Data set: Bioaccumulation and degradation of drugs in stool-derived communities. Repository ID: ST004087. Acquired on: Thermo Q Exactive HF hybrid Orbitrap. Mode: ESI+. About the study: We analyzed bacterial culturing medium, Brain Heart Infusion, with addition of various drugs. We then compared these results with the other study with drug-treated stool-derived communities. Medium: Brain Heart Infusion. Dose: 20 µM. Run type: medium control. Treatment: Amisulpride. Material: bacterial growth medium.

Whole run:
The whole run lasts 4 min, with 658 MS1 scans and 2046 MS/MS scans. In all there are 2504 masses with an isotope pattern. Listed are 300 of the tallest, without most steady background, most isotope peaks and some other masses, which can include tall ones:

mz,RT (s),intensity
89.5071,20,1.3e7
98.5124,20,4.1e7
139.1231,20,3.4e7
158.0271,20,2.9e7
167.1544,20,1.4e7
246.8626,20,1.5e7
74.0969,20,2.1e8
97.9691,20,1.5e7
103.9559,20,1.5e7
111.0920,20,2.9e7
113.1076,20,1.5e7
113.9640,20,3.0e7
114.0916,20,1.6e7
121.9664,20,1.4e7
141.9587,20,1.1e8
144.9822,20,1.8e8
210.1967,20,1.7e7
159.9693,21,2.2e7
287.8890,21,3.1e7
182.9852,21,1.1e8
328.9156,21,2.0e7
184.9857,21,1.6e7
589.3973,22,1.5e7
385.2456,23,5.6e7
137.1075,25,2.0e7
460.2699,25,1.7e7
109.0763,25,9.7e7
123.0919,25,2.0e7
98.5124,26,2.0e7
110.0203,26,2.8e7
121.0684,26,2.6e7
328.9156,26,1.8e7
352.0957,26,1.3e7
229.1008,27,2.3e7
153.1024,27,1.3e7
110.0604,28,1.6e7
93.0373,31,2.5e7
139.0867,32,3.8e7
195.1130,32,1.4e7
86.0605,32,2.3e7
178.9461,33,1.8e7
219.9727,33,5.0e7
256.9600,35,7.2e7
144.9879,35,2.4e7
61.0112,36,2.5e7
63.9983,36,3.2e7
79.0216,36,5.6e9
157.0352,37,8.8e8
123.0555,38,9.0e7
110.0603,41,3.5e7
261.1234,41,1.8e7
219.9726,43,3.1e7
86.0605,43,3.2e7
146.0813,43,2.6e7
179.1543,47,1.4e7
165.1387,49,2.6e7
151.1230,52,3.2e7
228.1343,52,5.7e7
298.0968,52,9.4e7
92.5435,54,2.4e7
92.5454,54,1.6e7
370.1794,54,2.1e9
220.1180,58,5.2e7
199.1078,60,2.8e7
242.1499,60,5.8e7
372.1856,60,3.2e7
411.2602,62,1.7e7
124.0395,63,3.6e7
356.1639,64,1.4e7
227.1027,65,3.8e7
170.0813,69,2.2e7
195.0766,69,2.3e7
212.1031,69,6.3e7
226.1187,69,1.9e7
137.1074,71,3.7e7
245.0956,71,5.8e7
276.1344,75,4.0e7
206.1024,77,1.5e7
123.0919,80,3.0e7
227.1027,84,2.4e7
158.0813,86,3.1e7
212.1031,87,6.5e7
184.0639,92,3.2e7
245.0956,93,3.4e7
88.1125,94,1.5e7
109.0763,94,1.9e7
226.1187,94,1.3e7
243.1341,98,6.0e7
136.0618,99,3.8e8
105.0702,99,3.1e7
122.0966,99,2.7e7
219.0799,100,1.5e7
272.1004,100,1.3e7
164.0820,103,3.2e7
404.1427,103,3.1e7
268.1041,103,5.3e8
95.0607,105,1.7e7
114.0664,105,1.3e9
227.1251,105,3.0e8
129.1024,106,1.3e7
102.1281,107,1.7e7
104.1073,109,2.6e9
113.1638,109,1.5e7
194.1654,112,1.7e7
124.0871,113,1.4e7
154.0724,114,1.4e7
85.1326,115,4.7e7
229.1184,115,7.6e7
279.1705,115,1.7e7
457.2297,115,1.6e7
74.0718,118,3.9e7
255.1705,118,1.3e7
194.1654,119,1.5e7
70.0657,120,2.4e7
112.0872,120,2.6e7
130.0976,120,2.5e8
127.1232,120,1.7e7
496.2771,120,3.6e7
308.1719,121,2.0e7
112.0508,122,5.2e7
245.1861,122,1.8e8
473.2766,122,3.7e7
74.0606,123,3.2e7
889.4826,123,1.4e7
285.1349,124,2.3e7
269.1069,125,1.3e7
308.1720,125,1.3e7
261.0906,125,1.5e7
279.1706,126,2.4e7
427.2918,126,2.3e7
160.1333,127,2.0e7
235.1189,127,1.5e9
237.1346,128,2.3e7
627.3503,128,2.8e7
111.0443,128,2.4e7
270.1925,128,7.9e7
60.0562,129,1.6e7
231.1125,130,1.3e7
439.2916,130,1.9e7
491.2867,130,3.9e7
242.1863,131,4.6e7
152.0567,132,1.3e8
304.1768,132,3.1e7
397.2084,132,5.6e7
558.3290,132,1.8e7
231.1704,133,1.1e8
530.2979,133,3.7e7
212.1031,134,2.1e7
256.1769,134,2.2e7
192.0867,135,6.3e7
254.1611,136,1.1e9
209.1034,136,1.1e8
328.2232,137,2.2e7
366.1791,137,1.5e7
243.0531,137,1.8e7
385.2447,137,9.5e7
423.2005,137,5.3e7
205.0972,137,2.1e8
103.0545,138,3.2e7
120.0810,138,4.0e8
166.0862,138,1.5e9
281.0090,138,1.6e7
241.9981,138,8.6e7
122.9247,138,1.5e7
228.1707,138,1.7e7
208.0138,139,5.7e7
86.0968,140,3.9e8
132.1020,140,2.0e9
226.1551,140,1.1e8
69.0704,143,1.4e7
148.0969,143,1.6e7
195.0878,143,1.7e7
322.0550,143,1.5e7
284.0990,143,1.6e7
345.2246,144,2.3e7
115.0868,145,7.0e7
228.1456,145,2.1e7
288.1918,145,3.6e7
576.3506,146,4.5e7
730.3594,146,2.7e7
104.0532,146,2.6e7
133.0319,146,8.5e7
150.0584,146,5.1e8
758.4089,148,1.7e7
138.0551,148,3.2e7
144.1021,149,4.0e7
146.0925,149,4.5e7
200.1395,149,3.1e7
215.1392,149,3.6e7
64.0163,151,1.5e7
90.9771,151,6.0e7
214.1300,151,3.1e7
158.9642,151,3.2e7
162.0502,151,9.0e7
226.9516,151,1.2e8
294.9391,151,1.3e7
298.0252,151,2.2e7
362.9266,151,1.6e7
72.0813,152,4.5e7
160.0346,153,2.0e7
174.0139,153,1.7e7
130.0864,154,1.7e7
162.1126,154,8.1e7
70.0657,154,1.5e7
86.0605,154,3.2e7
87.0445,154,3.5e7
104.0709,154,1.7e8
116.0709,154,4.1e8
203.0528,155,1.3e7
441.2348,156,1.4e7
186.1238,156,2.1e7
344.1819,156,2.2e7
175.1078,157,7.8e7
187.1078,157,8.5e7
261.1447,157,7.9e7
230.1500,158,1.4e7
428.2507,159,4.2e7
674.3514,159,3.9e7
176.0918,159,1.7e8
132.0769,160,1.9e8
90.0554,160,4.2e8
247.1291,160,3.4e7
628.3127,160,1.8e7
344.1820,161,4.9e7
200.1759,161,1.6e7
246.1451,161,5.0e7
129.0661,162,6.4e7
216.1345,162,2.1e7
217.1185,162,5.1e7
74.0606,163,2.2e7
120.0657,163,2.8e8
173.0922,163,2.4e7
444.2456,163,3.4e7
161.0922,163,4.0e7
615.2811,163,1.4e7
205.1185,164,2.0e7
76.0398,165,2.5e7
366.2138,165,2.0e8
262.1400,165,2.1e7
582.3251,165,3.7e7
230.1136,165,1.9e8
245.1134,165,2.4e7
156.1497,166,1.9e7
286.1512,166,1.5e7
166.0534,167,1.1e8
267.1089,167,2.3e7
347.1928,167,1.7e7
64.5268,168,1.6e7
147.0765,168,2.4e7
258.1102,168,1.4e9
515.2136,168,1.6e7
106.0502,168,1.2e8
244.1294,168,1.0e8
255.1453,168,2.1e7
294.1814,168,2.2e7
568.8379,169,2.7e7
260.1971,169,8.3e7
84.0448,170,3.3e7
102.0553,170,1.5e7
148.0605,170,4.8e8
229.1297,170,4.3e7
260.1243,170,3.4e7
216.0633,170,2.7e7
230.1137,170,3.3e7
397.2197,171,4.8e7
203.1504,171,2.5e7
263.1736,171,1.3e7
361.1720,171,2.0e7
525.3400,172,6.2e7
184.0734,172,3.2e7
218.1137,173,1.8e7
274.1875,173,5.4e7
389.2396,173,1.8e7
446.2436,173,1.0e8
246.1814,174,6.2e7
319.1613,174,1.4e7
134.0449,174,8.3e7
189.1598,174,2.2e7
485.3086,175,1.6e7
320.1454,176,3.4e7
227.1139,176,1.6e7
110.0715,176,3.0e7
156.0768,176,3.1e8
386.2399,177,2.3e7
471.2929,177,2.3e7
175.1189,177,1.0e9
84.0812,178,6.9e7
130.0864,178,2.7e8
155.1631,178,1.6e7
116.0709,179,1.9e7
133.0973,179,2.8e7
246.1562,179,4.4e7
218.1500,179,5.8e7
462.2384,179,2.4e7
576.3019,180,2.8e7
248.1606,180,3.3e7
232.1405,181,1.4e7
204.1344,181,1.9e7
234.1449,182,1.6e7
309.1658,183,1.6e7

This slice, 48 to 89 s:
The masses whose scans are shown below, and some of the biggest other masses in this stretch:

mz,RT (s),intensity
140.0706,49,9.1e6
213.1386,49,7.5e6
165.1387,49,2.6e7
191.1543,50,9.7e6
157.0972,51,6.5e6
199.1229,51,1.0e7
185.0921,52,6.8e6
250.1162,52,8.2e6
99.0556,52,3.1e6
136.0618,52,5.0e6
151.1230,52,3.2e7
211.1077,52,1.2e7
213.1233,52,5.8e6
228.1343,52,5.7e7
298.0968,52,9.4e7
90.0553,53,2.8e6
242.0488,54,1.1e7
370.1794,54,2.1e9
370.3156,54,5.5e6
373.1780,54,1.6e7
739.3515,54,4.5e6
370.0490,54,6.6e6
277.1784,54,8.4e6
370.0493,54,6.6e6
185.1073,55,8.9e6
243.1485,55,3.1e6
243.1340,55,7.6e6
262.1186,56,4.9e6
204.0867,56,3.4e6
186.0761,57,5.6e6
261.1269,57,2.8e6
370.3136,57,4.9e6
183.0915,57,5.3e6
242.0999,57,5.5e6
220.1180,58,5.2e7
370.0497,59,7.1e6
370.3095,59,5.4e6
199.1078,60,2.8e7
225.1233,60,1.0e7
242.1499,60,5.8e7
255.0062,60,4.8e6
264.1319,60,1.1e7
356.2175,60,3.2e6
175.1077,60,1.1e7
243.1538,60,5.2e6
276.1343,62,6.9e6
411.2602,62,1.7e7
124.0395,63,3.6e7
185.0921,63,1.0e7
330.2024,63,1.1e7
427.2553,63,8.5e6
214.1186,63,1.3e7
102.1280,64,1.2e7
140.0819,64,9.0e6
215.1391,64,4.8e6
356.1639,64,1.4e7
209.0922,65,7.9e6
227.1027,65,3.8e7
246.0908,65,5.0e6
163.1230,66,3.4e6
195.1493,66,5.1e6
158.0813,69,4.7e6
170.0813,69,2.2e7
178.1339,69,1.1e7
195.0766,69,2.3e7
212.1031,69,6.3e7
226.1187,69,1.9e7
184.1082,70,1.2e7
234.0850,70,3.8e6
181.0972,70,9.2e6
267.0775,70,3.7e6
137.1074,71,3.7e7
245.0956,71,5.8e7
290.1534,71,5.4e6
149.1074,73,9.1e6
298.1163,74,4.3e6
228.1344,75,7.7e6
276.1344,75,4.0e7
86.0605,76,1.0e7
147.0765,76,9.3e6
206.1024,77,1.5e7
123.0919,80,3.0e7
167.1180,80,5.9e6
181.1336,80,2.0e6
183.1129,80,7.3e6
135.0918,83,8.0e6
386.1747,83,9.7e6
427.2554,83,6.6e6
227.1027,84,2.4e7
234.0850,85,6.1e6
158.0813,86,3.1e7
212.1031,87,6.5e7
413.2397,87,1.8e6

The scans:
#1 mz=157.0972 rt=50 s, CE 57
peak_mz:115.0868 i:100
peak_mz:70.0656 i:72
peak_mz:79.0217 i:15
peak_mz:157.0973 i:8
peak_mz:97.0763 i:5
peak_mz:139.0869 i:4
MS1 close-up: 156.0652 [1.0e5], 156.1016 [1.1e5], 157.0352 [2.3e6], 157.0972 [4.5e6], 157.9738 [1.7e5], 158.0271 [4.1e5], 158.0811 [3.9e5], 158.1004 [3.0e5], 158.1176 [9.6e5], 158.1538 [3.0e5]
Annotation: Ion formula C7H13N2O2+; adduct and structure open. Possibly formed in the source. Confidence 1.00.
Peaks:
  m/z 157.0973 C7H13N2O2+ (precursor)
  m/z 139.0869 C7H11N2O+ (loss of H2O)
  m/z 115.0868 C5H11N2O+ (loss of C2H2O)
  m/z 97.0763 C5H9N2+ (loss of C2H4O2)
  m/z 70.0656 C4H8N+ (loss of C3H5NO2)

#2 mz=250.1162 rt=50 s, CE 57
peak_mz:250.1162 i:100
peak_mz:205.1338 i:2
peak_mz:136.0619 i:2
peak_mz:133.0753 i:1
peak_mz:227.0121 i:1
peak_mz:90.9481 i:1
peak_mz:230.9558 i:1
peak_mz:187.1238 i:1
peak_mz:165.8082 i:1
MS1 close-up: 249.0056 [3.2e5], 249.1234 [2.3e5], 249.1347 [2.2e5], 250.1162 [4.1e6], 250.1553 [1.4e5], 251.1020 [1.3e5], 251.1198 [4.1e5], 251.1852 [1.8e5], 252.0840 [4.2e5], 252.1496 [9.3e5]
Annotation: Ion formula C10H17N3NaO3+; adduct and structure open. This ion alone may not settle the call.

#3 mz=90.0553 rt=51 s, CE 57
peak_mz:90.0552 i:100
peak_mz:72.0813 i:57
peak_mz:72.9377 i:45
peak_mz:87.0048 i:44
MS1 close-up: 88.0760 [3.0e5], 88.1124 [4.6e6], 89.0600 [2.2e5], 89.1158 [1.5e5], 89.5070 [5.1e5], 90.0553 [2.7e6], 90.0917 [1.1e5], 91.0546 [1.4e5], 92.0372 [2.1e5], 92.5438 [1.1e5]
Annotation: Best ion formula, uncertain: C3H8NO2+. Some main peaks are unassigned, so the spectrum may be mixed.

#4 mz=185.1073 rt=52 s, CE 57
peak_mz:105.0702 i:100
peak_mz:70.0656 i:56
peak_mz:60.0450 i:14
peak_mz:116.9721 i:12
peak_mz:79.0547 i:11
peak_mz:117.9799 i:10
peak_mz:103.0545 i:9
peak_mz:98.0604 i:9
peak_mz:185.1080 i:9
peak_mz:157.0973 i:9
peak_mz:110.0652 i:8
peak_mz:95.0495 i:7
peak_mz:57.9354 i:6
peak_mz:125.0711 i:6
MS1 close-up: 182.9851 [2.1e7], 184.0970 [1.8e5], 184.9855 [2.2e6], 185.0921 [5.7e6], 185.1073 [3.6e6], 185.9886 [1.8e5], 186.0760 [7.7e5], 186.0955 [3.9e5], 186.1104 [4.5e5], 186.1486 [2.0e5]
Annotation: [M]+ of C12H13N2; a weak lead is 1-[(3-methylphenyl)methyl]pyrazin-1-ium, Cc1cccc(C[n+]2ccncc2)c1 or something close to it. Confidence 0.52. The spectrum may be mixed.
Chance of each structure for C12H13N2 [M]+:
  0.43 1-[(3-methylphenyl)methyl]pyrazin-1-ium, Cc1cccc(C[n+]2ccncc2)c1
  0.14 1-[(4-methylphenyl)methyl]pyrazin-1-ium, Cc1ccc(C[n+]2ccncc2)cc1
  0.07 1-[(2-methylphenyl)methyl]pyrazin-1-ium, Cc1ccccc1C[n+]1ccncc1
  0.04 1-(2-phenylethyl)pyrazin-1-ium, c1ccc(CC[n+]2ccncc2)cc1
  0.32 something else
Peaks:
  m/z 185.1080 C12H13N2+ (precursor)
  m/z 105.0702 C8H9+ (loss of C4H4N2)
  m/z 103.0545 C8H7+ (loss of C4H6N2)
  m/z 79.0547 C6H7+ (loss of C6H6N2)
  m/z 70.0656 C4H8N+ (loss of C8H5N)

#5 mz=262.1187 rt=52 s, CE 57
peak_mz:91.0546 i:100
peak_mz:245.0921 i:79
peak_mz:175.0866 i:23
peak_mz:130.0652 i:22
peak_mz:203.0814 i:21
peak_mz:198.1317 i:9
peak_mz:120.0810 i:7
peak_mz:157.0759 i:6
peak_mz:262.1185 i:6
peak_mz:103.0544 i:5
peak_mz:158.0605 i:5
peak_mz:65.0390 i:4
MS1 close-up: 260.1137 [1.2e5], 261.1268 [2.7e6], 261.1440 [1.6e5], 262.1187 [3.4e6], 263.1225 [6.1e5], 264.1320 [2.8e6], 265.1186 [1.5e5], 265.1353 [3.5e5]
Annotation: C13H16N3O3+; most likely C13H15N3O3 as [M+H]+. No structure assigned. Confidence 0.86.
Chance of each structure for C13H15N3O3 [M+H]+:
  0.21 2-[(2S,5S)-5-benzyl-3,6-dioxopiperazin-2-yl]acetamide, NC(=O)CC1NC(=O)C(Cc2ccccc2)NC1=O (in silico)
  0.79 something else
Peaks:
  m/z 262.1185 C13H16N3O3+ (precursor)
  m/z 245.0921 C13H13N2O3+ (loss of NH3)
  m/z 203.0814 C11H11N2O2+ (loss of C2H5NO)
  m/z 175.0866 C10H11N2O+ (loss of C3H5NO2)
  m/z 158.0605 C10H8NO+ (loss of C3H8N2O2)
  m/z 157.0759 C10H9N2+ (loss of C3H7NO3)
  m/z 130.0652 C9H8N+ (loss of C4H8N2O3)
  m/z 120.0810 C8H10N+ (loss of C5H6N2O3)
  m/z 103.0544 C8H7+ (loss of C5H9N3O3)
  m/z 91.0546 C7H7+ (loss of C6H9N3O3)
  m/z 65.0390 C5H5+ (loss of C8H11N3O3)

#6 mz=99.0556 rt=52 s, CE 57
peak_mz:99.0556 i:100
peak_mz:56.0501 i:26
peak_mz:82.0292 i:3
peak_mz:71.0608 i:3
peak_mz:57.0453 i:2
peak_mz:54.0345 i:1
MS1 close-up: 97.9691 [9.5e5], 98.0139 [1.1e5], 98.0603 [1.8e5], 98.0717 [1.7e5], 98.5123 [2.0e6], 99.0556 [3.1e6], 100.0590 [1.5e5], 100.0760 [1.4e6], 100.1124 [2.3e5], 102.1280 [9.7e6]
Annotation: C4H7N2O+; most likely C4H6N2O as [M+H]+. No structure assigned. Confidence 0.98.
Chance of each structure for C4H6N2O [M+H]+:
  0.16 4-iminopyrrolidin-2-one, N=C1CNC(=O)C1
  0.05 3-methyl-1,4-dihydropyrazol-5-one, CC1=NNC(=O)C1
  0.03 4-methylideneimidazolidin-2-one, C=C1CNC(=O)N1
  0.76 something else
Peaks:
  m/z 99.0556 C4H7N2O+ (precursor)
  m/z 82.0292 C4H4NO+ (loss of NH3)
  m/z 71.0608 C3H7N2+ (loss of CO)
  m/z 57.0453 C2H5N2+ (loss of C2H2O)
  m/z 56.0501 C3H6N+ (loss of HNCO)
  m/z 54.0345 C3H4N+ (loss of CH3NO)

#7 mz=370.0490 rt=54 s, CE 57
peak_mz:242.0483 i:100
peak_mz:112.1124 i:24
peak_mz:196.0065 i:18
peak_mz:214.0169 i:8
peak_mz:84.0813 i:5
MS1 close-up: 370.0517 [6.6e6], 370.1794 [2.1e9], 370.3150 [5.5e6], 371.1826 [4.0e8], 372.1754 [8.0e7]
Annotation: By mass alone: 112.1124 C7H14N+, 84.0813 C5H10N+. The spectrum may be mixed.

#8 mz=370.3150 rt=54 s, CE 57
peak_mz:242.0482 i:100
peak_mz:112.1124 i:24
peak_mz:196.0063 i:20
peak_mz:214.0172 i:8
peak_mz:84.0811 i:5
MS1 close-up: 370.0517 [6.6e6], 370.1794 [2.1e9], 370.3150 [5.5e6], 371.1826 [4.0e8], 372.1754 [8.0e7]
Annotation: By mass alone: 112.1124 C7H14N+, 84.0811 C5H10N+. The spectrum may be mixed.

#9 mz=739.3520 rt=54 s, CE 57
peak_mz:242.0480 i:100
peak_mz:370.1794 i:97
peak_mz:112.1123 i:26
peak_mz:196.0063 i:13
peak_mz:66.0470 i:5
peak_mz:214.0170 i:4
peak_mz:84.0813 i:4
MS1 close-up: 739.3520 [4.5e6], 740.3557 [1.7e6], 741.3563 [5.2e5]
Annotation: [2M+H]+ of C17H27N3O4S, probably Amisulpride, CCN1CCCC1CNC(=O)c1cc(S(=O)(=O)CC)c(N)cc1OC. This ion alone may not settle the call. Confidence 0.76.
Peaks:
  m/z 214.0170 C8H8NO4S+
  m/z 196.0063 C8H6NO3S+
  m/z 112.1123 C7H14N+
  m/z 84.0813 C5H10N+

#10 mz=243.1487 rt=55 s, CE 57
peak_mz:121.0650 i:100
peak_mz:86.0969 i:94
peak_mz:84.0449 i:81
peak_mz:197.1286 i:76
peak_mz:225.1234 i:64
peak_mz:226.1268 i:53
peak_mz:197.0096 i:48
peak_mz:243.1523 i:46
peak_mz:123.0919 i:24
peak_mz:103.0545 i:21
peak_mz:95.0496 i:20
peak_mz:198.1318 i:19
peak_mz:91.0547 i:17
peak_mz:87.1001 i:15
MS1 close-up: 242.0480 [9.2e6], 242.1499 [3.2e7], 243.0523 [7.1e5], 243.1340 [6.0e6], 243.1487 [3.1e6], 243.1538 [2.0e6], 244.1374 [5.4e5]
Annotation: Tentative formulas, best first: C15H19N2O+ 0.12. By mass alone: 123.0919 C7H11N2+, 121.0650 C8H9O+, 103.0545 C8H7+, 95.0496 C6H7O+, 91.0547 C7H7+, 86.0969 C5H12N+, 84.0449 C4H6NO+. Often a marker: 91.0547 (benzyl or tropylium), 86.0969 (leucine or isoleucine immonium), 84.0449 (glutamate or glutamine fragment); isomers are possible. The spectrum may be mixed.

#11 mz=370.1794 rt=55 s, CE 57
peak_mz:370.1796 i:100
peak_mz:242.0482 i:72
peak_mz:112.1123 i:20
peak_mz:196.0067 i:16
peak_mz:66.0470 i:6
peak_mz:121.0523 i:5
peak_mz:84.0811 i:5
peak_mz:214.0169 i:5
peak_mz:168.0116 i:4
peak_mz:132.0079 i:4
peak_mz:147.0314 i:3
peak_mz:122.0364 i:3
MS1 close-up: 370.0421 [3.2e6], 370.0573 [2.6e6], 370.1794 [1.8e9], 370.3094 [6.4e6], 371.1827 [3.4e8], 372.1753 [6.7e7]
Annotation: Elutes with scan 9, and together they fit one molecule, C17H27N3O4S, as [2M+H]+ there and [M+H]+ here. [M+H]+ of Amisulpride (C17H27N3O4S); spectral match. CCN1CCCC1CNC(=O)c1cc(S(=O)(=O)CC)c(N)cc1OC. Belongs to Benzene and substituted derivatives.
Peaks:
  m/z 370.1796 C17H28N3O4S+ (precursor)
  m/z 242.0482 C10H12NO4S+ (loss of C7H16N2)
  m/z 214.0169 C8H8NO4S+ (loss of C9H20N2)
  m/z 196.0067 C8H6NO3S+ (loss of C9H22N2O)
  m/z 168.0116 C7H6NO2S+
  m/z 112.1123 C7H14N+
  m/z 84.0811 C5H10N+

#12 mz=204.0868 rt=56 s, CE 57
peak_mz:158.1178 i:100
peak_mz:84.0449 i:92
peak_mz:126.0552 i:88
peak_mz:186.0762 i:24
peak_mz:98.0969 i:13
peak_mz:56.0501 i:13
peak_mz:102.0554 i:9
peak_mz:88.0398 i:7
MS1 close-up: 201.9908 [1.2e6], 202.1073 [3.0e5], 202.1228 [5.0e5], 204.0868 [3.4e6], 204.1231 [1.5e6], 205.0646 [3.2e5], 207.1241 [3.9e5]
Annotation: Ion formula C8H14NO5+; adduct and structure open. Confidence 1.00.
Chance of each structure:
  0.21 N-acetylglucosamine, CC(=O)NC1C(O)OC(CO)C(O)C1O as [M+H-H2O]+
  0.07 CC1=NC2C(O1)OC(CO)C(O)C2O as [M+H]+
  0.06 CC(=O)NC1C2OCC(O2)C(O)C1O as [M+H]+
  0.03 2-Acetamidoglucal, CC(=O)NC1=COC(CO)C(O)C1O as [M+H]+
  0.63 something else
Peaks:
  m/z 186.0762 C8H12NO4+ (loss of H2O)
  m/z 126.0552 C6H8NO2+ (loss of C2H6O3)
  m/z 102.0554 C4H8NO2+ (loss of C4H6O3)
  m/z 98.0969 C6H12N+ (loss of C2H2O5)
  m/z 88.0398 C3H6NO2+ (loss of C5H8O3)
  m/z 84.0449 C4H6NO+ (loss of C4H8O4)
  m/z 56.0501 C3H6N+ (loss of C5H8O5)

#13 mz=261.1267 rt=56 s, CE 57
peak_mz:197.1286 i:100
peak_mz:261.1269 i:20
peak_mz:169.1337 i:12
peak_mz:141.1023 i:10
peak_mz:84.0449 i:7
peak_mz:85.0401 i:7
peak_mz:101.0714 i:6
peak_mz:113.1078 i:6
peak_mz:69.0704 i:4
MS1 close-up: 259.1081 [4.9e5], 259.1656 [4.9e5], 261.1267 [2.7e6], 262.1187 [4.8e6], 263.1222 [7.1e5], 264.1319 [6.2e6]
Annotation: C11H21N2O3S+; most likely C11H20N2O3S as [M+H]+. No structure assigned. Confidence 0.99. Class: Carboxylic acids and derivatives.
Peaks:
  m/z 261.1269 C11H21N2O3S+ (precursor)
  m/z 197.1286 C10H17N2O2+ (loss of CH4OS)
  m/z 169.1337 C9H17N2O+ (loss of C2H4O2S)
  m/z 141.1023 C7H13N2O+ (loss of C4H8O2S)
  m/z 113.1078 C6H13N2+ (loss of C5H8O3S)
  m/z 101.0714 C4H9N2O+ (loss of C7H12O2S)
  m/z 85.0401 C3H5N2O+ (loss of C8H16O2S)
  m/z 84.0449 C4H6NO+ (loss of C7H15NO2S)
  m/z 69.0704 C5H9+ (loss of C6H12N2O3S)

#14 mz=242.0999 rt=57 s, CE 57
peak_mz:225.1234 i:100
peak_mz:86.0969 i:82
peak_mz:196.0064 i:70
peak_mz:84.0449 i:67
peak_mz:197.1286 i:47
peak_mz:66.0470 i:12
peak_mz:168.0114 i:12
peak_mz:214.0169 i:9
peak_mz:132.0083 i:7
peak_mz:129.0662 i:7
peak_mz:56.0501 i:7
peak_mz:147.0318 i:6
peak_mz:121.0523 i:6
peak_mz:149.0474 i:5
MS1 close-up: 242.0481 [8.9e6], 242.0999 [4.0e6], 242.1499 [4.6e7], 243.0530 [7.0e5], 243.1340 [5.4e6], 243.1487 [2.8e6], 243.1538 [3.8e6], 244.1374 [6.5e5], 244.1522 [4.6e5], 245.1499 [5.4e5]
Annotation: Ion formula C9H17NNaO5+; adduct and structure open. This ion alone may not settle the call. The spectrum may be mixed.

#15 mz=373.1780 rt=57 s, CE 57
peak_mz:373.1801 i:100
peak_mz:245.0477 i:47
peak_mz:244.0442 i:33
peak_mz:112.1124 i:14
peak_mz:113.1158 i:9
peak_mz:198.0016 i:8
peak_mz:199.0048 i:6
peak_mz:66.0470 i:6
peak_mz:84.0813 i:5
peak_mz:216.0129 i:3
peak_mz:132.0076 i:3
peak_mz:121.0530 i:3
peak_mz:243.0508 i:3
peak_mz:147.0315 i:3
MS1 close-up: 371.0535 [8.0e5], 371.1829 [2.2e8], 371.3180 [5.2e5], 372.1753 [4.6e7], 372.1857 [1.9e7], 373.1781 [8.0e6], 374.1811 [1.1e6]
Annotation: By mass alone: 112.1124 C7H14N+, 84.0813 C5H10N+.

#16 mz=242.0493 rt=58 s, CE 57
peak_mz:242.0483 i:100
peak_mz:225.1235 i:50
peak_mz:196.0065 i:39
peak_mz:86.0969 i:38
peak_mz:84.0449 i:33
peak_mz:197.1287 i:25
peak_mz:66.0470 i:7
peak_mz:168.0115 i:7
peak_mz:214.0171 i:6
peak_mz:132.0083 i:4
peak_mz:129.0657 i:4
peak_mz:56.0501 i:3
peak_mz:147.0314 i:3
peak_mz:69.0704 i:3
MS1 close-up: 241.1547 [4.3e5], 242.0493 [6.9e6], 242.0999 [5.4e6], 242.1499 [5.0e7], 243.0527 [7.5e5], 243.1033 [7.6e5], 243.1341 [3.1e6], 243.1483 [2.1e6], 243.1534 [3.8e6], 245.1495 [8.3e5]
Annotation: By mass alone: 84.0449 C4H6NO+, 69.0704 C5H9+. Often a marker: 84.0449 (glutamate or glutamine fragment); isomers are possible. The spectrum may be mixed.

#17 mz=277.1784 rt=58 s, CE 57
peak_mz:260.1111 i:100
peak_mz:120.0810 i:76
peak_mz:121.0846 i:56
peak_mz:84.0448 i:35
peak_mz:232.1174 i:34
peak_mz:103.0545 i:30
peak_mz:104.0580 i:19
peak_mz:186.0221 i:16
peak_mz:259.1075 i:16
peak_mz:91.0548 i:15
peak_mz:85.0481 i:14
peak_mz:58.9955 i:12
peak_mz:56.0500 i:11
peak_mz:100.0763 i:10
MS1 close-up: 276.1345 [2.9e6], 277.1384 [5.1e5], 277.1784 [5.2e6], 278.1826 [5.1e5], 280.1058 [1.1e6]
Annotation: By mass alone: 103.0545 C8H7+, 100.0763 C5H10NO+, 84.0448 C4H6NO+, 56.0500 C3H6N+. Often a marker: 84.0448 (glutamate or glutamine fragment); isomers are possible.

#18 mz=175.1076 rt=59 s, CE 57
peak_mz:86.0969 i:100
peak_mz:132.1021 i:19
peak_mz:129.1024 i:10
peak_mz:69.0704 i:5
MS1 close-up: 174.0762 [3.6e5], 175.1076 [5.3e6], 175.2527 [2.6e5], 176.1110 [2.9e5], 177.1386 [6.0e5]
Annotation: [M+H]+ of C7H14N2O3; a weak lead is 2-(carbamoylamino)-3-methylpentanoic acid, CCC(C)C(NC(N)=O)C(=O)O or something close to it. Confidence 0.51. Class: Carboxylic acids and derivatives.
Chance of each structure for C7H14N2O3 [M+H]+:
  0.40 2-(carbamoylamino)-3-methylpentanoic acid, CCC(C)C(NC(N)=O)C(=O)O
  0.04 CC(C)CC(NC(N)=O)C(=O)O
  0.56 something else
Peaks:
  m/z 132.1021 C6H14NO2+ (loss of HNCO)
  m/z 129.1024 C6H13N2O+ (loss of CH2O2)
  m/z 86.0969 C5H12N+ (loss of C2H3NO3)
  m/z 69.0704 C5H9+ (loss of C2H6N2O3)

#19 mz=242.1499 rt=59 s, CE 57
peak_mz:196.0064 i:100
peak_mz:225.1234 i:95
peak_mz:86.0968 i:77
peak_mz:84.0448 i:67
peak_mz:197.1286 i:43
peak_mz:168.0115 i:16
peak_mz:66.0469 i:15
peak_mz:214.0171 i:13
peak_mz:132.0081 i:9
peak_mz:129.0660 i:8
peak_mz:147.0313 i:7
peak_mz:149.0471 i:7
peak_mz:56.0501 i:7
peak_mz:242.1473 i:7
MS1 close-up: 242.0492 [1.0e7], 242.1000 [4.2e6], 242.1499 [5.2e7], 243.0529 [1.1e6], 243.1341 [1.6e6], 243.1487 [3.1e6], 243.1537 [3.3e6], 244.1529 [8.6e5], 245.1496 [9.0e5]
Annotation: Best ion formula, uncertain: C11H20N3O3+. This ion alone may not settle the call. Confidence 0.89.
Peaks:
  m/z 225.1234 C11H17N2O3+ (loss of NH3)
  m/z 197.1286 C10H17N2O2+ (loss of CH3NO)
  m/z 129.0660 C5H9N2O2+ (loss of C6H11NO)
  m/z 86.0968 C5H12N+ (loss of C6H8N2O3)
  m/z 84.0448 C4H6NO+ (loss of C7H14N2O2)
  m/z 56.0501 C3H6N+ (loss of C8H14N2O3)

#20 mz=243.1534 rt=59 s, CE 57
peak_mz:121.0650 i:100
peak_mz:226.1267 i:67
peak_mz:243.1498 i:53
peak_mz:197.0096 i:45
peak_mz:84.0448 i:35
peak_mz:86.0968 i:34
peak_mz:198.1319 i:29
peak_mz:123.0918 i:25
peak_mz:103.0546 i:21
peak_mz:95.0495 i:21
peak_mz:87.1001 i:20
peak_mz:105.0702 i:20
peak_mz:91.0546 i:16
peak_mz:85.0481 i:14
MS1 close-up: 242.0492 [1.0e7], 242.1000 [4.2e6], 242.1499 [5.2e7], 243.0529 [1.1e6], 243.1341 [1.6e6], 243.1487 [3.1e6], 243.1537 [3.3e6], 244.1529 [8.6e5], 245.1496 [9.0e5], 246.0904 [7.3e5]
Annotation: [M+H]+ of C11H19N3O3; a weak lead is CC(C)CC1NC(=O)C(CCC(N)=O)NC1=O or something close to it. Confidence 0.57. Class: Carboxylic acids and derivatives. What was isolated is the M+1 isotope of that ion. The spectrum may be mixed.

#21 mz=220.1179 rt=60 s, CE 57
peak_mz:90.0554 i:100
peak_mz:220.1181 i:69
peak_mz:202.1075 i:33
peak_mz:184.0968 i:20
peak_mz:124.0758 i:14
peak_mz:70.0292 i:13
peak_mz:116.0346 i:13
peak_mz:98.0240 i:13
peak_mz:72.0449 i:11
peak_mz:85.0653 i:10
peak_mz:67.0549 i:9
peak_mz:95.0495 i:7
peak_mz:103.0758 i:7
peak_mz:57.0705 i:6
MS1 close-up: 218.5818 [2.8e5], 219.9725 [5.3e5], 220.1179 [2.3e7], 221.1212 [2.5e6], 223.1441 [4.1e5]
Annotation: [M+H]+ of pantothenic acid (C9H17NO5); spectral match. CC(C)(CO)C(O)C(=O)NCCC(=O)O. Belongs to Organooxygen compounds.
Peaks:
  m/z 220.1181 C9H18NO5+ (precursor)
  m/z 202.1075 C9H16NO4+ (loss of H2O)
  m/z 184.0968 C9H14NO3+ (loss of 2 H2O)
  m/z 124.0758 C7H10NO+
  m/z 116.0346 C4H6NO3+ (loss of C5H12O2)
  m/z 103.0758 C5H11O2+ (loss of C4H7NO3)
  m/z 98.0240 C4H4NO2+
  m/z 95.0495 C6H7O+
  m/z 90.0554 C3H8NO2+ (loss of C6H10O3)
  m/z 85.0653 C5H9O+ (loss of C4H9NO4)
  m/z 72.0449 C3H6NO+ (loss of C6H12O4)
  m/z 70.0292 C3H4NO+ (loss of C6H14O4)
  m/z 67.0549 C5H7+ (loss of C4H11NO5)
  m/z 57.0705 C4H9+ (loss of C5H9NO5)

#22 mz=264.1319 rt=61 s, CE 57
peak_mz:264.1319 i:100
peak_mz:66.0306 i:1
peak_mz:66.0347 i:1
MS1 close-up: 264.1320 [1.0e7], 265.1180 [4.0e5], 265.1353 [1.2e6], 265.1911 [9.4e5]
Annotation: Comes out with scan 19, and the two masses fit one molecule, C11H19N3O3, as [M+H]+ there and [M+Na]+ here. [M+Na]+ of C11H19N3O3; a weak lead is CC(C)CC1NC(=O)C(CCC(N)=O)NC1=O or something close to it. Confidence 0.59. Class: Carboxylic acids and derivatives. This ion alone may not settle the call.
Peaks:
  m/z 264.1319 C11H19N3NaO3+ (precursor)
  m/z 66.0347 C4H4N+ (loss of C7H15N2NaO3)
  m/z 66.0306 C2H5NNa+ (loss of C9H14N2O3)

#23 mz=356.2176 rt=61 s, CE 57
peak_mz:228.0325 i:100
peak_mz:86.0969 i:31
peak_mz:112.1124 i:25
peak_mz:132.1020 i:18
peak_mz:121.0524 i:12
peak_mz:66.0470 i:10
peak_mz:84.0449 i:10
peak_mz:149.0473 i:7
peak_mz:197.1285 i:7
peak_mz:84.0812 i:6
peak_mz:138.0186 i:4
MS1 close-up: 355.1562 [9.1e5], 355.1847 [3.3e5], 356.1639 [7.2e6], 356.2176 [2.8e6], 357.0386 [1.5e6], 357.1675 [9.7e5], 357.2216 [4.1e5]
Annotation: Ion formula C17H30N3O5+; adduct and structure open. This scan alone may not settle the call. The spectrum may be mixed.

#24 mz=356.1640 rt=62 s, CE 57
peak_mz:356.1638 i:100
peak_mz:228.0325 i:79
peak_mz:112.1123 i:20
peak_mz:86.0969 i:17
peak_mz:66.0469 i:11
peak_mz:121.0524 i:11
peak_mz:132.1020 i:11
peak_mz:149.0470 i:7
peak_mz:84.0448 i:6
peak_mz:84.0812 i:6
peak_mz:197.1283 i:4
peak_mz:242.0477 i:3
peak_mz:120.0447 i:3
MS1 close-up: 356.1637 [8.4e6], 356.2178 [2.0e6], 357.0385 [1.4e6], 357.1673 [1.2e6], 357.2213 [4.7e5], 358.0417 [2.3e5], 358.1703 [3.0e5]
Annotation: [M+H]+ of C16H25N3O4S; a weak lead is CCN1CCCC1CNC(=O)c1cc(NS(C)(=O)=O)ccc1OC or something close to it. Confidence 0.50. Class: Benzene and substituted derivatives.
Peaks:
  m/z 356.1638 C16H26N3O4S+ (precursor)
  m/z 228.0325 C9H10NO4S+ (loss of C7H16N2)
  m/z 197.1283 C10H17N2O2+ (loss of C6H9NO2S)
  m/z 132.1020 C6H14NO2+
  m/z 121.0524 C7H7NO+•
  m/z 120.0447 C7H6NO+
  m/z 112.1123 C7H14N+
  m/z 86.0969 C5H12N+
  m/z 84.0812 C5H10N+
  m/z 84.0448 C4H6NO+

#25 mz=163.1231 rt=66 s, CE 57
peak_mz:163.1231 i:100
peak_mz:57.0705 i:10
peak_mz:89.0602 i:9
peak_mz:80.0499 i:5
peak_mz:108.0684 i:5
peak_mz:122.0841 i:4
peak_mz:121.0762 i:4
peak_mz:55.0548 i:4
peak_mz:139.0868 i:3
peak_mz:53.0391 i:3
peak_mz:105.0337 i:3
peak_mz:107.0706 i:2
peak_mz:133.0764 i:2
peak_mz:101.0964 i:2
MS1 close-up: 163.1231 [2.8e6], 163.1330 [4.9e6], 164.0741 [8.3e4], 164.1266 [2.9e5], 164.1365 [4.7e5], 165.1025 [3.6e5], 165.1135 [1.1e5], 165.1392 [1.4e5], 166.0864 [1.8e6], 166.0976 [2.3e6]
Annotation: Ion formula C10H15N2+; adduct and structure open. Confidence 0.94. Class: Diazines.
Chance of each structure for C10H14N2 [M+H]+:
  0.05 CC(C)=Cc1nc(C)cnc1C (in silico)
  0.04 3,5-dimethyl-2-(2-methylprop-1-enyl)pyrazine, CC(C)=Cc1ncc(C)nc1C
  0.03 CC(C)=Cc1cnc(C)c(C)n1 (in silico)
  0.88 something else
Peaks:
  m/z 163.1231 C10H15N2+ (precursor)
  m/z 133.0764 C8H9N2+ (loss of C2H6)
  m/z 122.0841 C7H10N2+•
  m/z 121.0762 C7H9N2+ (loss of C3H6)
  m/z 108.0684 C6H8N2+•
  m/z 80.0499 C5H6N+ (loss of C5H9N)
  m/z 57.0705 C4H9+ (loss of C6H6N2)
  m/z 55.0548 C4H7+ (loss of C6H8N2)
  m/z 53.0391 C4H5+ (loss of C6H10N2)

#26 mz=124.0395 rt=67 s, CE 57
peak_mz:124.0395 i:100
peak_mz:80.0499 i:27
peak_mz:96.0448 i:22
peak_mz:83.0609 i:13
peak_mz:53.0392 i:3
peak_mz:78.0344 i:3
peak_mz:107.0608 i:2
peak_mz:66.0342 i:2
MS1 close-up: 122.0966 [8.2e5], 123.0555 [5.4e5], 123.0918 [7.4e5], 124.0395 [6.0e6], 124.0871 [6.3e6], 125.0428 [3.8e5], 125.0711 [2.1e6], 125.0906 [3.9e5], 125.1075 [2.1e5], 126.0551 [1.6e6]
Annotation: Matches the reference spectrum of nicotinic acid. Formula C6H5NO2, ion [M+H]+, structure O=C(O)c1cccnc1. Alternative with the same formula: Isonicotinic acid (O=C(O)c1ccncc1). Belongs to Pyridines and derivatives.
Peaks:
  m/z 124.0395 C6H6NO2+ (precursor)
  m/z 96.0448 C5H6NO+ (loss of CO)
  m/z 80.0499 C5H6N+ (loss of CO2)
  m/z 78.0344 C5H4N+ (loss of CH2O2)
  m/z 53.0392 C4H5+ (loss of C2HNO2)

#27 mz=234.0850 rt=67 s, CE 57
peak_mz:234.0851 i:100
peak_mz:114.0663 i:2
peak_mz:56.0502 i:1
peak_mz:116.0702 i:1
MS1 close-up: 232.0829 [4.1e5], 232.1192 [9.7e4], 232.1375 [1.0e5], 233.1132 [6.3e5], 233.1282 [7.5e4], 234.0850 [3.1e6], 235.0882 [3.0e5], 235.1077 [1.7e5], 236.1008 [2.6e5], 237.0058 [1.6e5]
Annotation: Ion formula C9H13N3NaO3+; adduct and structure open. This ion alone may not settle the call. Confidence 0.90.
Peaks:
  m/z 234.0851 C9H13N3NaO3+ (precursor)
  m/z 116.0702 C5H10NO2+ (loss of C4H3N2NaO)
  m/z 114.0663 C4H8N3O+ (loss of C5H5NaO2)
  m/z 56.0502 C3H6N+ (loss of C6H7N2NaO3)

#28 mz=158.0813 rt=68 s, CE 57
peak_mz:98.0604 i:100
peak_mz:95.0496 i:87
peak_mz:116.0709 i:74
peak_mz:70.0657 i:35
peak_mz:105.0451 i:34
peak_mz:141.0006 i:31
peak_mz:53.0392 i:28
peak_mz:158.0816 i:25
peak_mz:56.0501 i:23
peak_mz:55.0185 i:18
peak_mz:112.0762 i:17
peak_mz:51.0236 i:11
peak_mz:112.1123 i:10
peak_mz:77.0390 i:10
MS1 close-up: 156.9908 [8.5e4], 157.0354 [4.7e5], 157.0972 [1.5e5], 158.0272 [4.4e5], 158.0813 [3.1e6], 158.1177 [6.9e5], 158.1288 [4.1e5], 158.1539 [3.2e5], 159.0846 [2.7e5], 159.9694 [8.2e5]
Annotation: Ion formula C7H12NO3+; adduct and structure open. Confidence 0.98.
Peaks:
  m/z 158.0816 C7H12NO3+ (precursor)
  m/z 116.0709 C5H10NO2+ (loss of C2H2O)
  m/z 112.0762 C6H10NO+ (loss of CH2O2)
  m/z 98.0604 C5H8NO+ (loss of C2H4O2)
  m/z 95.0496 C6H7O+ (loss of CH5NO2)
  m/z 77.0390 C6H5+
  m/z 70.0657 C4H8N+ (loss of C3H4O3)
  m/z 56.0501 C3H6N+ (loss of C4H6O3)
  m/z 55.0185 C3H3O+ (loss of C4H9NO2)
  m/z 53.0392 C4H5+ (loss of C3H7NO3)
  m/z 51.0236 C4H3+ (loss of C3H9NO3)

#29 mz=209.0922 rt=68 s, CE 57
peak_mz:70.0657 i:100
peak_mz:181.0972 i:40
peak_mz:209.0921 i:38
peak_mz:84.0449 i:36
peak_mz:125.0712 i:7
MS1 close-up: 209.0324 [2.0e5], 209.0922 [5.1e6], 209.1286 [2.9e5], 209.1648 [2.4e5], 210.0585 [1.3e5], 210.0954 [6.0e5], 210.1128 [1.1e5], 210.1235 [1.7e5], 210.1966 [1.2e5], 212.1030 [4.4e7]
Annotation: Ion formula C10H13N2O3+; adduct and structure open. Confidence 1.00. Class: Carboxylic acids and derivatives.
Peaks:
  m/z 209.0921 C10H13N2O3+ (precursor)
  m/z 181.0972 C9H13N2O2+ (loss of CO)
  m/z 125.0712 C6H9N2O+ (loss of C4H4O2)
  m/z 84.0449 C4H6NO+ (loss of C6H7NO2)
  m/z 70.0657 C4H8N+ (loss of C6H5NO3)

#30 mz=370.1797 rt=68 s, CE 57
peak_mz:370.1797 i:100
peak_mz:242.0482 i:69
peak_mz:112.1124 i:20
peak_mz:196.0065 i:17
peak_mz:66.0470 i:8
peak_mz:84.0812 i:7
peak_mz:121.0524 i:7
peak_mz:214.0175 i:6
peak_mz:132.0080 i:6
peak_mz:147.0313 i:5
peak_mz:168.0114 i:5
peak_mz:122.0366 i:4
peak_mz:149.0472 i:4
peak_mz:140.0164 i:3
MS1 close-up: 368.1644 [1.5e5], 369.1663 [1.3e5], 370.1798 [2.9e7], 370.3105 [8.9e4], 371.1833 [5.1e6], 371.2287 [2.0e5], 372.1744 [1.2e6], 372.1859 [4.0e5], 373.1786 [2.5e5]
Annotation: This mass peaks at the same time as that of scan 9, and together they fit one molecule, C17H27N3O4S, as [2M+H]+ there and [M+H]+ here. C17H27N3O4S, [M+H]+: Amisulpride or an isomer (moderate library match). CCN1CCCC1CNC(=O)c1cc(S(=O)(=O)CC)c(N)cc1OC. Compound class: Benzenoids > Benzene and substituted derivatives.
Peaks:
  m/z 370.1797 C17H28N3O4S+ (precursor)
  m/z 242.0482 C10H12NO4S+ (loss of C7H16N2)
  m/z 214.0175 C8H8NO4S+ (loss of C9H20N2)
  m/z 196.0065 C8H6NO3S+ (loss of C9H22N2O)
  m/z 168.0114 C7H6NO2S+
  m/z 112.1124 C7H14N+
  m/z 84.0812 C5H10N+

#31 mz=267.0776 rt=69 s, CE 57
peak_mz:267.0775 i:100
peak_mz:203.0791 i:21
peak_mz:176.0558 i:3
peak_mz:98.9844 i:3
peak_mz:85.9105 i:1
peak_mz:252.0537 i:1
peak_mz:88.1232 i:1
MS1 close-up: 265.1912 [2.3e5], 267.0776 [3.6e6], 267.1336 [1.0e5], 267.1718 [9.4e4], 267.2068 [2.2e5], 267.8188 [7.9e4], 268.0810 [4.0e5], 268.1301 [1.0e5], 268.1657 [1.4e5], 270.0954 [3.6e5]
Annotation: C10H16N2NaO3S+; most likely C10H16N2O3S as [M+Na]+. No structure assigned. Confidence 0.93. Class: Carboxylic acids and derivatives. This ion alone may not settle the call.
Peaks:
  m/z 267.0775 C10H16N2NaO3S+ (precursor)
  m/z 203.0791 C9H12N2NaO2+ (loss of CH4OS)
  m/z 176.0558 C7H9N2NaO2+•

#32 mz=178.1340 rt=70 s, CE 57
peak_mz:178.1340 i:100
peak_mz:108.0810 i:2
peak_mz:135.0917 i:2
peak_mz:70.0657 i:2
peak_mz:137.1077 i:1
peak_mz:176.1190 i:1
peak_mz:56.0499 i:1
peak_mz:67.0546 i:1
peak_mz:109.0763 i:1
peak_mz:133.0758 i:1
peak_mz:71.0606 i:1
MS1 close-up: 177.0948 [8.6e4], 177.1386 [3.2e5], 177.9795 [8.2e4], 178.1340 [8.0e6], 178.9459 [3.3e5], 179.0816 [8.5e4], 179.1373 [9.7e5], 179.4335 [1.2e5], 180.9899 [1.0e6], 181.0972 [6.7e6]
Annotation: Ion formula C10H16N3+; adduct and structure open. Confidence 1.00.
Peaks:
  m/z 178.1340 C10H16N3+ (precursor)
  m/z 137.1077 C8H13N2+ (loss of C2H3N)
  m/z 135.0917 C8H11N2+ (loss of C2H5N)
  m/z 133.0758 C8H9N2+ (loss of C2H7N)
  m/z 109.0763 C6H9N2+ (loss of C4H7N)
  m/z 108.0810 C7H10N+ (loss of C3H6N2)
  m/z 71.0606 C3H7N2+ (loss of C7H9N)
  m/z 70.0657 C4H8N+ (loss of C6H8N2)
  m/z 67.0546 C5H7+ (loss of C5H9N3)
  m/z 56.0499 C3H6N+ (loss of C7H10N2)

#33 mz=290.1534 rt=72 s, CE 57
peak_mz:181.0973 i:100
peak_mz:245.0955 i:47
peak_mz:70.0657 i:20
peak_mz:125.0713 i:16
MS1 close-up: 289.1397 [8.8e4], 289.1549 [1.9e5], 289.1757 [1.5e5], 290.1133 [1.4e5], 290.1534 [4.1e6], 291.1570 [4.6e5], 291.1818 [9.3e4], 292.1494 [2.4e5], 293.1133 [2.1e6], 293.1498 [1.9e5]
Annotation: Best ion formula, uncertain: C12H24N3O3S+. Confidence 0.62.
Peaks:
  m/z 245.0955 C10H17N2O3S+ (loss of C2H7N)
  m/z 181.0973 C9H13N2O2+
  m/z 125.0713 C6H9N2O+ (loss of C6H15NO2S)
  m/z 70.0657 C4H8N+

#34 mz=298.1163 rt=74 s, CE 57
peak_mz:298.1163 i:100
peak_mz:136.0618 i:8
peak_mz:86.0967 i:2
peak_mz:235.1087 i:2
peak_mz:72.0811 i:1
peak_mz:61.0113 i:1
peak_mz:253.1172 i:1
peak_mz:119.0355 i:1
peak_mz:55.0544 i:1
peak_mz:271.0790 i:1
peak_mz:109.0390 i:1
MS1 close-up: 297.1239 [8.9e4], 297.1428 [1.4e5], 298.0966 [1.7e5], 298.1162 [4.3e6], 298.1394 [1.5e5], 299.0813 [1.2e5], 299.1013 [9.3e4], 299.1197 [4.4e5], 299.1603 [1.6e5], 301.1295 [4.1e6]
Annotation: Ion formula C14H17N3NaO3+; adduct and structure open. Confidence 0.98. Class: Carboxylic acids and derivatives. This ion alone may not settle the call.
Peaks:
  m/z 298.1163 C14H17N3NaO3+ (precursor)
  m/z 235.1087 C12H15N2O3+ (loss of C2H2NNa)
  m/z 109.0390 C5H5N2O+ (loss of C9H12NNaO2)
  m/z 86.0967 C5H12N+
  m/z 72.0811 C4H10N+
  m/z 55.0544 C4H7+

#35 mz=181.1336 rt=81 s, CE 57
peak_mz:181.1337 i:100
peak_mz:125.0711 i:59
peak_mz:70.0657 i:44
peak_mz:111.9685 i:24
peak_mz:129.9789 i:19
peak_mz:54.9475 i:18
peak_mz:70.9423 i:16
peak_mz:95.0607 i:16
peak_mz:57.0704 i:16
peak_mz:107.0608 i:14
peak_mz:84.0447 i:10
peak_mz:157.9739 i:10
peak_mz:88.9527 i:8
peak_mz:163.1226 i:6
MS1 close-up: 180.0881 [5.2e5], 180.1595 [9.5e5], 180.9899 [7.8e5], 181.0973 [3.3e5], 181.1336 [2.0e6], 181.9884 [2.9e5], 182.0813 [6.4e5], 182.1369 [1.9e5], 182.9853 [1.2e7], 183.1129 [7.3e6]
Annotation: Ion formula C10H17N2O+; adduct and structure open. Confidence 0.92.
Peaks:
  m/z 181.1337 C10H17N2O+ (precursor)
  m/z 163.1226 C10H15N2+ (loss of H2O)
  m/z 125.0711 C6H9N2O+ (loss of C4H8)
  m/z 107.0608 C6H7N2+ (loss of C4H10O)
  m/z 95.0607 C5H7N2+ (loss of C5H10O)
  m/z 84.0447 C4H6NO+ (loss of C6H11N)
  m/z 70.0657 C4H8N+ (loss of C6H9NO)
  m/z 57.0704 C4H9+ (loss of C6H8N2O)

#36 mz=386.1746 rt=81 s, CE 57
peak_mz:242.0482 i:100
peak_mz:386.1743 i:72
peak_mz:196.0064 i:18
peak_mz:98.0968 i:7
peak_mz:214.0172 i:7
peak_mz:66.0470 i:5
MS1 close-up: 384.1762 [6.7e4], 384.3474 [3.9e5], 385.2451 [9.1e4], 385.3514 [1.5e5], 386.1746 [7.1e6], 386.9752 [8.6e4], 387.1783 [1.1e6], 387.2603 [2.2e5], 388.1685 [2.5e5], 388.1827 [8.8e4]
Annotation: Putatively Amisulpride N-Oxide (C17H27N3O5S, [M+H]+): CC[N+]1([O-])CCCC1CNC(=O)c1cc(S(=O)(=O)CC)c(N)cc1OC.
Peaks:
  m/z 386.1743 C17H28N3O5S+ (precursor)
  m/z 242.0482 C10H12NO4S+ (loss of C7H16N2O)
  m/z 214.0172 C8H8NO4S+ (loss of C9H20N2O)
  m/z 196.0064 C8H6NO3S+ (loss of C9H22N2O2)
  m/z 98.0968 C6H12N+

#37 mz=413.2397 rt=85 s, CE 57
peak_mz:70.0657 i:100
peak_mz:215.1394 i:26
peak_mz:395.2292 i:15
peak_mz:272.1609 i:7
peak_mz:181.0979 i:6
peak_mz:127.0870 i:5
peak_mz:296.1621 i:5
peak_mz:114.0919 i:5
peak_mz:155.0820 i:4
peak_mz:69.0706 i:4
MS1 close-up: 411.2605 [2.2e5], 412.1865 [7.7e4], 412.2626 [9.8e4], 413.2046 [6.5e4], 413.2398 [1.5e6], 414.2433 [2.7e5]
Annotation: C19H33N4O6+; most likely C19H32N4O6 as [M+H]+. No structure assigned. Confidence 1.00. Class: Polypeptides.
Chance of each structure for C19H32N4O6 [M+H]+:
  0.17 CCC(C)C(NC=O)C(=O)NCC(=O)N1CCCC1C(=O)NC(C(=O)O)C(C)C (in silico)
  0.83 something else
Peaks:
  m/z 395.2292 C19H31N4O5+ (loss of H2O)
  m/z 296.1621 C14H22N3O4+ (loss of C5H11NO2)
  m/z 272.1609 C12H22N3O4+ (loss of C7H11NO2)
  m/z 215.1394 C10H19N2O3+ (loss of C9H14N2O3)
  m/z 181.0979 C9H13N2O2+
  m/z 155.0820 C7H11N2O2+
  m/z 127.0870 C6H11N2O+
  m/z 114.0919 C6H12NO+
  m/z 70.0657 C4H8N+
  m/z 69.0706 C5H9+

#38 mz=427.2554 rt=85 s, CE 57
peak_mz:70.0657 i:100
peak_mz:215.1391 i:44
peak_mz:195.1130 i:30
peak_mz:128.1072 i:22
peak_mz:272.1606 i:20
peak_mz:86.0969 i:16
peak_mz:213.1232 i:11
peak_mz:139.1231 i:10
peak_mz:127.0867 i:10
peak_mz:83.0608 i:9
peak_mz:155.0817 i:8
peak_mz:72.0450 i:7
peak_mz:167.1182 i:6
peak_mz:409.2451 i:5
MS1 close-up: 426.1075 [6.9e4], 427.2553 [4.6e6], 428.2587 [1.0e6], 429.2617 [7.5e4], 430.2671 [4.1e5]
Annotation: C20H35N4O6+; most likely C20H34N4O6 as [M+H]+. No structure assigned. Confidence 0.89. Class: Polypeptides.
Chance of each structure for C20H34N4O6 [M+H]+:
  0.12 CC(=O)NC(CC(C)C)C(=O)NCC(=O)N1CCCC1C(=O)NC(C(=O)O)C(C)C (in silico)
  0.88 something else
Peaks:
  m/z 409.2451 C20H33N4O5+ (loss of H2O)
  m/z 272.1606 C12H22N3O4+ (loss of C8H13NO2)
  m/z 215.1391 C10H19N2O3+
  m/z 213.1232 C10H17N2O3+
  m/z 195.1130 C10H15N2O2+
  m/z 167.1182 C9H15N2O+
  m/z 155.0817 C7H11N2O2+
  m/z 139.1231 C8H15N2+
  m/z 128.1072 C7H14NO+
  m/z 127.0867 C6H11N2O+
  m/z 86.0969 C5H12N+
  m/z 83.0608 C4H7N2+
  m/z 72.0450 C3H6NO+
  m/z 70.0657 C4H8N+

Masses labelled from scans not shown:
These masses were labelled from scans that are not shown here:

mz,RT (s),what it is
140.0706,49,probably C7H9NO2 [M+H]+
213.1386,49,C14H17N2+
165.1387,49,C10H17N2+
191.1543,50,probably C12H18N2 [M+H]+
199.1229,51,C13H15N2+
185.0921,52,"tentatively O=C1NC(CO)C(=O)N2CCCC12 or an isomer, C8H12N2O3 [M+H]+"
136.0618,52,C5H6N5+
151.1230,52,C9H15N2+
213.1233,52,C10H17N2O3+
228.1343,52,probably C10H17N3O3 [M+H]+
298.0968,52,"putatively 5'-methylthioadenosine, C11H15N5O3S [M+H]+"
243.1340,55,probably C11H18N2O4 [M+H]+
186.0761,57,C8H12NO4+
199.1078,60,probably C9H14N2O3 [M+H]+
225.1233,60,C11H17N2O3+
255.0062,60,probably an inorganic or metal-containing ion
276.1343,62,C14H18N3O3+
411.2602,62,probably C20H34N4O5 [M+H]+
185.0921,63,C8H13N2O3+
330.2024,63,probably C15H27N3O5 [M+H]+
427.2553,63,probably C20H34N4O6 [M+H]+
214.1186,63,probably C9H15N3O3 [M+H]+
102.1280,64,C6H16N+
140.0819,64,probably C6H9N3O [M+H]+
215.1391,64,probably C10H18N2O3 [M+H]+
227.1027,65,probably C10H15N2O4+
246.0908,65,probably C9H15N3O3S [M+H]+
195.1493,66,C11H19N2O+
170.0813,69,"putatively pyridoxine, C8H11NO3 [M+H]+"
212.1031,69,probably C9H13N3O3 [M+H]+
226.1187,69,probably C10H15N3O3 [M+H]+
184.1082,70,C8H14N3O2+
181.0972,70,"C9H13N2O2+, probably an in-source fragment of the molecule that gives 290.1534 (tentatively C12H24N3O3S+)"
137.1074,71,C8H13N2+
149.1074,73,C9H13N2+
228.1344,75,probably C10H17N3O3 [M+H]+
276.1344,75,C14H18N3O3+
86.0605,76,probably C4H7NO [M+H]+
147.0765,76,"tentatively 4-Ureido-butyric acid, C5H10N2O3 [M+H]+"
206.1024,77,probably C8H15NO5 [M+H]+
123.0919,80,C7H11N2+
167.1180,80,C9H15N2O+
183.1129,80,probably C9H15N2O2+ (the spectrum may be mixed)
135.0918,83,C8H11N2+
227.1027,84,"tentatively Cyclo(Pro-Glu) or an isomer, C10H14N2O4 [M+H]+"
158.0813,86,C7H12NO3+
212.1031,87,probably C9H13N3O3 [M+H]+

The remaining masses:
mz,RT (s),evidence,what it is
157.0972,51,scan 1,C7H13N2O2+
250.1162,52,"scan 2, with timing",probably [M+Na]+ of the molecule that gives 228.1343 (C10H17N3O3)
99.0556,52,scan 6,probably C4H6N2O [M+H]+
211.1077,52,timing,probably [M+H-NH3]+ of the molecule that gives 228.1343 (C10H17N3O3)
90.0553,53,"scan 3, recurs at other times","tentatively C3H8NO2+ (the spectrum may be mixed) (perhaps background, or a peak's tail)"
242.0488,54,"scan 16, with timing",probably an in-source fragment of the molecule that gives 370.1794 (putatively Amisulpride)
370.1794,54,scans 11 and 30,"putatively Amisulpride, C17H27N3O4S [M+H]+"
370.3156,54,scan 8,unlabelled
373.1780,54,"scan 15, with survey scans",probably an isotope peak of 370.1794
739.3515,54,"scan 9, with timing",probably [2M+H]+ of the molecule that gives 370.1794 (putatively Amisulpride)
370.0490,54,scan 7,unlabelled
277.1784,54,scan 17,unlabelled
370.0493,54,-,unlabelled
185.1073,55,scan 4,"tentatively 1-[(3-methylphenyl)methyl]pyrazin-1-ium or an isomer, C12H13N2 [M]+ (the spectrum may be mixed)"
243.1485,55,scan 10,unlabelled
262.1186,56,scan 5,probably C13H15N3O3 [M+H]+
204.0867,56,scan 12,C8H14NO5+
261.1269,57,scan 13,probably C11H20N2O3S [M+H]+
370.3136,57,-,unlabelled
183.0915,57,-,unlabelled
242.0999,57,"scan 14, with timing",probably [M+Na]+ of the molecule that gives 220.1180 (putatively pantothenic acid)
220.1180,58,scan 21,"putatively pantothenic acid, C9H17NO5 [M+H]+"
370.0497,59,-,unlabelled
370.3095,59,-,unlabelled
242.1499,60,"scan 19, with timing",probably [M+H]+ of the molecule that gives 264.1319 (tentatively CC(C)CC1NC(=O)C(CCC(N)=O)NC1=O or an isomer)
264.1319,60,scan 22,"tentatively CC(C)CC1NC(=O)C(CCC(N)=O)NC1=O or an isomer, C11H19N3O3 [M+Na]+"
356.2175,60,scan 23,probably C17H30N3O5+ (the spectrum may be mixed)
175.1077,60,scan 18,"tentatively 2-(carbamoylamino)-3-methylpentanoic acid or an isomer, C7H14N2O3 [M+H]+"
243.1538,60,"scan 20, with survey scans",probably an isotope peak of 242.1499
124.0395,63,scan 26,"putatively nicotinic acid or an isomer, C6H5NO2 [M+H]+"
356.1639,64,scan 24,"tentatively CCN1CCCC1CNC(=O)c1cc(NS(C)(=O)=O)ccc1OC or an isomer, C16H25N3O4S [M+H]+"
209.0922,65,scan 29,C10H13N2O3+
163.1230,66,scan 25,C10H15N2+
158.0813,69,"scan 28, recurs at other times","C7H12NO3+ (perhaps background, or a peak's tail)"
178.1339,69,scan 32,C10H16N3+
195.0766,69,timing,probably [M+H-NH3]+ of the molecule that gives 212.1031 (C9H13N3O3)
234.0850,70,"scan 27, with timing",probably [M+Na]+ of the molecule that gives 212.1031 (C9H13N3O3)
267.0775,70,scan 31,probably C10H16N2O3S [M+Na]+
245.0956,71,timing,probably [M+H]+ of the molecule that gives 267.0775 (C10H16N2O3S)
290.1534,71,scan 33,tentatively C12H24N3O3S+
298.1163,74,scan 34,probably C14H17N3NaO3+
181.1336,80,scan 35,C10H17N2O+
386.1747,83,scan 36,"putatively Amisulpride N-Oxide, C17H27N3O5S [M+H]+"
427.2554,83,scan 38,probably C20H34N4O6 [M+H]+
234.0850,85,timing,probably [M+Na]+ of the molecule that gives 212.1031 (C9H13N3O3)
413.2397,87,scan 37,probably C19H32N4O6 [M+H]+

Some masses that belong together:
- At 52 s, 3 masses probably come from one molecule, C10H17N3O3: 228.1343 [M+H]+, 250.1162 [M+Na]+ and 211.1077 [M+H-NH3]+.
- At 54 s, 3 masses probably come from one molecule, putatively Amisulpride (C17H27N3O4S): 370.1794 [M+H]+, 739.3515 [2M+H]+ and 242.0488 fragment.
- At 58 s, 2 masses probably come from one molecule, putatively pantothenic acid (C9H17NO5): 220.1180 [M+H]+ and 242.0999 [M+Na]+.
- At 60 s, 2 masses probably come from one molecule, tentatively CC(C)CC1NC(=O)C(CCC(N)=O)NC1=O or an isomer (C11H19N3O3): 264.1319 [M+Na]+ and 242.1499 [M+H]+.
- At 69 s, 3 masses probably come from one molecule, C9H13N3O3: 212.1031 [M+H]+, 234.0850 [M+Na]+ and 195.0766 [M+H-NH3]+.
- At 70 s, 2 masses probably come from one molecule, C10H16N2O3S: 267.0775 [M+Na]+ and 245.0956 [M+H]+.
- At 87 s, 2 masses probably come from one molecule, C9H13N3O3: 212.1031 [M+H]+ and 234.0850 [M+Na]+.